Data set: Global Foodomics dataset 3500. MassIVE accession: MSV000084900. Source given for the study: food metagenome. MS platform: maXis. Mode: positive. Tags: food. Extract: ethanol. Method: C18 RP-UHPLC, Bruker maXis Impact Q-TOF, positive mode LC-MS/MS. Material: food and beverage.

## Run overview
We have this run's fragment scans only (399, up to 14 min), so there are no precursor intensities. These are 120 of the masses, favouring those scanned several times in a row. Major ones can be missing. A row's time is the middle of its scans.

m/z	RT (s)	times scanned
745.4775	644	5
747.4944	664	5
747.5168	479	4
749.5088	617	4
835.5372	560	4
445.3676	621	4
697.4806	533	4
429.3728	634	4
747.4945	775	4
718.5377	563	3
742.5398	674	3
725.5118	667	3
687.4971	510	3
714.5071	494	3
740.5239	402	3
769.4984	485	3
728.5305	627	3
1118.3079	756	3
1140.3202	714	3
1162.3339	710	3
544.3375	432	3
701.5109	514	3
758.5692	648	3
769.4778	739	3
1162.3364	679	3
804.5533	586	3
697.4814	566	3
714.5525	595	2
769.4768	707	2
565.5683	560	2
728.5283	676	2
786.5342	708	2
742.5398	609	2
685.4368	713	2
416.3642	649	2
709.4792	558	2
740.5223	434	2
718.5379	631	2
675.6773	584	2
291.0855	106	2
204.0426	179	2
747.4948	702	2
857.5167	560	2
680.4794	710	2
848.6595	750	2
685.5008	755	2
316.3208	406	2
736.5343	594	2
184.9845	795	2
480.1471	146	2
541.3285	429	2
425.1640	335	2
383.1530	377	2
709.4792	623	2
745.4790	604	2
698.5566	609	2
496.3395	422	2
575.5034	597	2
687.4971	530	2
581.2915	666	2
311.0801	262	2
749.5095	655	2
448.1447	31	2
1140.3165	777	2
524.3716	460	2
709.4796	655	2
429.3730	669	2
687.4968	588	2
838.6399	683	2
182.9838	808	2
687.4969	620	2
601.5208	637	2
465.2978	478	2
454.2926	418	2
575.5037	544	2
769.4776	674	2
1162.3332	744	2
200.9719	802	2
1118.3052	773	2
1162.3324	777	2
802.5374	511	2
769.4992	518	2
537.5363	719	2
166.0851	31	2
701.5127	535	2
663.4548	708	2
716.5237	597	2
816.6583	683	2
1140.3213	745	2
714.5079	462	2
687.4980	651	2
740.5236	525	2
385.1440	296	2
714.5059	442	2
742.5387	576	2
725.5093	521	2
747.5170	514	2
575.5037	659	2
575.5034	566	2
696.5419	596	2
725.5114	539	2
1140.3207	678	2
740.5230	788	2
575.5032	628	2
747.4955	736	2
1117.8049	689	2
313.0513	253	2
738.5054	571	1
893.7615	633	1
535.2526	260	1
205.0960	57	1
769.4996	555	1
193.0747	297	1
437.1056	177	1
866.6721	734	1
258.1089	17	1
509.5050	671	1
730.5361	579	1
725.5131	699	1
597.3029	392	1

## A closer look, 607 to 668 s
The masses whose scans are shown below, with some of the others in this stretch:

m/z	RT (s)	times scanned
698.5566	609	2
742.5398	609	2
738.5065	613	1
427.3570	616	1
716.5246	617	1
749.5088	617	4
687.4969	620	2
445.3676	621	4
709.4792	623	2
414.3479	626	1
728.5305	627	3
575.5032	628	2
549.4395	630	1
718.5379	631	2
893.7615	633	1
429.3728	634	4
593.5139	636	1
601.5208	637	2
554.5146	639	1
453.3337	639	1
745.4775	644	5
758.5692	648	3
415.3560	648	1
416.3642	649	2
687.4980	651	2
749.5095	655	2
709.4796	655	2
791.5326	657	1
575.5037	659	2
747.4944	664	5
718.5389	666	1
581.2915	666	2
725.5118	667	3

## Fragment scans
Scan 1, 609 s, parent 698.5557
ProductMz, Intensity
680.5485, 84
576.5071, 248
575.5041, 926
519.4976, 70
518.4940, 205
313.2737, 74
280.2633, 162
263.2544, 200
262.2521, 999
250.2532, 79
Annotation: Tentatively the lipid HexCer 34:2;O2 (C40H75NO8, [M+H]+).
Peak formulas, by exact mass: 575.5041: C37H67O4+; 518.4940: C34H64NO2+; 313.2737: C19H37O3+; 280.2633: C18H34NO+; 262.2521: C18H32N+; 250.2532: C17H32N+

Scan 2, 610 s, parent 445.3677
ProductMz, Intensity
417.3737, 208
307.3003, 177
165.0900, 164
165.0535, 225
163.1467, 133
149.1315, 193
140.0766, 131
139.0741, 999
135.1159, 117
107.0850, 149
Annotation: The ion is C29H49O3+.
Possible structures for C29H48O3 [M+H]+ (probability): Cc1c(C)c2c(c(C=O)c1O)CCC(C)(CCCC(C)CCCC(C)CCCC(C)C)O2: 0.08; CC(=CCC1=C(C)C(=O)C2(C)OC2(C)C1=O)CCCC(C)CCCC(C)CCCC(C)C: 0.04; something else: 0.88
Peak formulas, by exact mass: 417.3737: C28H49O2+ loss of CO; 307.3003: C21H39O+; 165.0900: C10H13O2+; 165.0535: C9H9O3+; 163.1467: C12H19+; 149.1315: C11H17+; 139.0741: C8H11O2+; 135.1159: C10H15+; 107.0850: C8H11+

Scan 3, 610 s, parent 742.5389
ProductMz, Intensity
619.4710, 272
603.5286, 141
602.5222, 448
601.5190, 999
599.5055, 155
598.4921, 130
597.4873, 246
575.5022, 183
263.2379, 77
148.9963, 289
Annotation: The ion is C41H77NO8P+. Class: Glycerophospholipids.
Peak formulas, by exact mass: 619.4710: C34H68O7P+; 603.5286: C39H71O4+; 601.5190: C39H69O4+; 598.4921: C35H69NO4P+; 597.4873: C39H65O4+; 575.5022: C37H67O4+

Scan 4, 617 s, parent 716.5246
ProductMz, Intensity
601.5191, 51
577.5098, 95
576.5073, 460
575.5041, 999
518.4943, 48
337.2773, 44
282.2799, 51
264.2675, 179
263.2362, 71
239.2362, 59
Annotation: [M+H]+ of PE 34:2, C39H74NO8P (rule-based lipid annotation).
Peak formulas, by exact mass: 575.5041: C37H67O4+; 282.2799: C18H36NO+; 264.2675: C18H34N+; 263.2362: C18H31O+; 239.2362: C16H31O+

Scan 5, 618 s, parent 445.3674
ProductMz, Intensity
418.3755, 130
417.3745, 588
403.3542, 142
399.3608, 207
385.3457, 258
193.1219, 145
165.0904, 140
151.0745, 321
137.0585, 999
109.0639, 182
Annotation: Best ion formula, uncertain: C29H49O3+.
Peak formulas, by exact mass: 403.3542: C27H47O2+ loss of C2H2O; 399.3608: C28H47O+ loss of CH2O2; 385.3457: C27H45O+ loss of C2H4O2; 193.1219: C12H17O2+; 165.0904: C10H13O2+; 151.0745: C9H11O2+; 137.0585: C8H9O2+; 109.0639: C7H9O+

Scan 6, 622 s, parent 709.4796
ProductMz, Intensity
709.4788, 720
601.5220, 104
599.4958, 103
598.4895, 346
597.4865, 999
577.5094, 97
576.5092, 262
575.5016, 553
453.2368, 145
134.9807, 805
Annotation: The ion is C38H71NaO8P+.
Peak formulas, by exact mass: 709.4788: C38H71NaO8P+ (precursor); 453.2368: C22H39NaO6P+; 134.9807: CH5NaO4P+

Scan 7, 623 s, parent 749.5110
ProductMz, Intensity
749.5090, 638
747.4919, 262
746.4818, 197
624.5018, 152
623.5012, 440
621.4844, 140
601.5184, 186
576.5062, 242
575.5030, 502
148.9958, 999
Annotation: Ion C41H75NaO8P+, likely [M+Na]+ of C41H75O8P; structure open. This scan alone may not settle the call.
Peak formulas, by exact mass: 749.5090: C41H75NaO8P+ (precursor); 575.5030: C37H67O4+; 148.9958: C2H7NaO4P+

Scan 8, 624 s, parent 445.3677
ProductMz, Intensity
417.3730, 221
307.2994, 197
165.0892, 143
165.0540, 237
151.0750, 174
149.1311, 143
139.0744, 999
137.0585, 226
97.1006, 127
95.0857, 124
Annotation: The ion is C29H49O3+.
Peak formulas, by exact mass: 417.3730: C28H49O2+ loss of CO; 307.2994: C21H39O+; 165.0892: C10H13O2+; 165.0540: C9H9O3+; 151.0750: C9H11O2+; 149.1311: C11H17+; 139.0744: C8H11O2+; 137.0585: C8H9O2+; 97.1006: C7H13+; 95.0857: C7H11+

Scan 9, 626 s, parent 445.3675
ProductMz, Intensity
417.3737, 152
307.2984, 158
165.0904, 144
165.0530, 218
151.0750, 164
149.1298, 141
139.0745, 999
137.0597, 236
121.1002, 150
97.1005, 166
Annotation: The ion is C29H49O3+.
Peak formulas, by exact mass: 417.3737: C28H49O2+ loss of CO; 307.2984: C21H39O+; 165.0904: C10H13O2+; 165.0530: C9H9O3+; 151.0750: C9H11O2+; 139.0745: C8H11O2+; 137.0597: C8H9O2+; 121.1002: C9H13+; 97.1005: C7H13+

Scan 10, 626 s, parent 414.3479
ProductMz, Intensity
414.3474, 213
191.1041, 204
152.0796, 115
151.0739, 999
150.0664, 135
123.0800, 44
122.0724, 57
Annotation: Tentative formulas, best first: C26H44N3O+ 0.60. Top candidate: [M+H]+ of C26H43N3O. Assuming C26H44N3O+: assigned ions: 150.0664 C7H8N3O+, 123.0800 C8H11O+.

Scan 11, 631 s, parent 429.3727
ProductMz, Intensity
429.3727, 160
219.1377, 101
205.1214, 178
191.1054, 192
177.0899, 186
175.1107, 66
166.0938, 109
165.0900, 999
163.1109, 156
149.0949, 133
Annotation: The ion is C29H49O2+. Class: Prenol lipids.
Peak formulas, by exact mass: 429.3727: C29H49O2+ (precursor); 219.1377: C14H19O2+; 205.1214: C13H17O2+; 191.1054: C12H15O2+; 177.0899: C11H13O2+; 175.1107: C12H15O+; 165.0900: C10H13O2+; 163.1109: C11H15O+; 149.0949: C10H13O+

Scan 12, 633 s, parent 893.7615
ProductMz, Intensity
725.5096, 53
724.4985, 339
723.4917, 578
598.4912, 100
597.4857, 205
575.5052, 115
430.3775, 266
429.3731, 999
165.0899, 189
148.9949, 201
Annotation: The ion is C58H101O6+. This scan alone may not settle the call.

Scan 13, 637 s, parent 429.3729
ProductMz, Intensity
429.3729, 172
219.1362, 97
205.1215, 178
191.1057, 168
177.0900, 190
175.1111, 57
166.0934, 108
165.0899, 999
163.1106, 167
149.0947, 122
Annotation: The ion is C29H49O2+.
Peak formulas, by exact mass: 429.3729: C29H49O2+ (precursor); 219.1362: C14H19O2+; 205.1215: C13H17O2+; 191.1057: C12H15O2+; 177.0900: C11H13O2+; 175.1111: C12H15O+; 165.0899: C10H13O2+; 163.1106: C11H15O+; 149.0947: C10H13O+

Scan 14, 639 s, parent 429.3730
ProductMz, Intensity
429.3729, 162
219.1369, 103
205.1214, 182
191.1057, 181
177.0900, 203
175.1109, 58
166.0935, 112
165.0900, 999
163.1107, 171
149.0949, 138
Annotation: The ion is C29H49O2+.
Possible structures (probability): Cc1c(C)c2c(c(C)c1O)C=CC(C)(CCCC(C)CCCC(C)CCCC(C)C)O2 as [M+H]+: 0.12; Tocopherylquinone, CC1=C(C)C(=O)C(CCC(C)(O)CCCC(C)CCCC(C)CCCC(C)C)=C(C)C1=O as [M+H-H2O]+: 0.09; Cc1c(C)c2c(c(C)c1O)CCC(C)(CCCC(C)CCCC(C)CCCC(C)(C)O)O2 as [M+H-H2O]+: 0.04; 13-hydroxy-alpha-tocopherol, Cc1c(C)c2c(c(C)c1O)CCC(C)(CCCC(C)CCCC(C)CCCC(C)CO)O2 as [M+H-H2O]+: 0.03; something else: 0.72
Peak formulas, by exact mass: 429.3729: C29H49O2+ (precursor); 219.1369: C14H19O2+; 205.1214: C13H17O2+; 191.1057: C12H15O2+; 177.0900: C11H13O2+; 175.1109: C12H15O+; 165.0900: C10H13O2+; 163.1107: C11H15O+; 149.0949: C10H13O+

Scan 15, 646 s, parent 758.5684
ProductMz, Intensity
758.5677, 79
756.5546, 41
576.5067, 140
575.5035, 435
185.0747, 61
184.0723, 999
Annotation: [M+H]+ of PC 34:2, C42H80NO8P (rule-based lipid annotation). Only the total of carbons and double bonds is known.
Peak formulas, by exact mass: 758.5677: C42H81NO8P+ (precursor); 575.5035: C37H67O4+; 184.0723: C5H15NO4P+

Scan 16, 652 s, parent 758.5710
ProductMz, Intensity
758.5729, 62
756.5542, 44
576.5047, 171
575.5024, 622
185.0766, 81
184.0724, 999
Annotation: PC 34:2, C42H80NO8P, [M+H]+; phosphatidylcholine by its class-specific fragments.
Peak formulas, by exact mass: 758.5729: C42H81NO8P+ (precursor); 575.5024: C37H67O4+; 184.0724: C5H15NO4P+

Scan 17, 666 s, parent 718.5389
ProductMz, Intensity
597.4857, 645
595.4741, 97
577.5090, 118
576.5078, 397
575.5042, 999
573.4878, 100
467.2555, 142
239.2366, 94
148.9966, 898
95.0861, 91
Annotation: The ion is C39H77NO8P+.
Peak formulas, by exact mass: 597.4857: C32H70O7P+; 575.5042: C37H67O4+; 573.4878: C37H65O4+; 239.2366: C16H31O+; 95.0861: C7H11+

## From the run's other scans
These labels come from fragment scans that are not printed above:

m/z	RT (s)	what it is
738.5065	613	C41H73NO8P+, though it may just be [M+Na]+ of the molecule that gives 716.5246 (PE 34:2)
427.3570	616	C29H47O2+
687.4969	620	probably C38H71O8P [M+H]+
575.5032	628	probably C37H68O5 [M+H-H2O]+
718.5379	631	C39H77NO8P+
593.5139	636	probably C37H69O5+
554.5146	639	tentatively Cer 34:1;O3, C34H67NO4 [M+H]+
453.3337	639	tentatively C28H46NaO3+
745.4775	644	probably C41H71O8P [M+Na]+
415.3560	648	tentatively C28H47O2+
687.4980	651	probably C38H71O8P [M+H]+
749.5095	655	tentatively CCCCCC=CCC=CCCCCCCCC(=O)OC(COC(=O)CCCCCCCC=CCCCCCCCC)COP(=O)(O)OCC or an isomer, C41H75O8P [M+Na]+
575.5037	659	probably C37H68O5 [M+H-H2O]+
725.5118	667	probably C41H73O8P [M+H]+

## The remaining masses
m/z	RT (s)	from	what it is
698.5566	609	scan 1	tentatively HexCer 34:2;O2, C40H75NO8 [M+H]+
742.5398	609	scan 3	C41H77NO8P+
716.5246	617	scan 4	PE 34:2, C39H74NO8P [M+H]+
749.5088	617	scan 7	probably C41H75O8P [M+Na]+
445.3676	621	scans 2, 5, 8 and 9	C29H49O3+
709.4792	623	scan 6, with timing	probably [M+Na]+ of the molecule that gives 687.4969 (C38H71O8P)
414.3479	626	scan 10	unknown
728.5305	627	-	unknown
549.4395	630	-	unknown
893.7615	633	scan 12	probably C58H101O6+
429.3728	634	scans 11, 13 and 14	C29H49O2+
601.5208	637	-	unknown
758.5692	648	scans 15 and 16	PC 34:2, C42H80NO8P [M+H]+
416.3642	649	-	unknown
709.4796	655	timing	probably [M+Na]+ of the molecule that gives 687.4980 (C38H71O8P)
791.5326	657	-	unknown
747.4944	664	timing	probably [M+Na]+ of the molecule that gives 725.5118 (C41H73O8P)
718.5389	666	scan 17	C39H77NO8P+
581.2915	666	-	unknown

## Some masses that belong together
- At 620 s, 2 masses probably come from one molecule, C38H71O8P: 687.4969 [M+H]+ and 709.4792 [M+Na]+.
- At 651 s, 2 masses probably come from one molecule, C38H71O8P: 687.4980 [M+H]+ and 709.4796 [M+Na]+.
- At 667 s, 2 masses probably come from one molecule, C41H73O8P: 725.5118 [M+H]+ and 747.4944 [M+Na]+.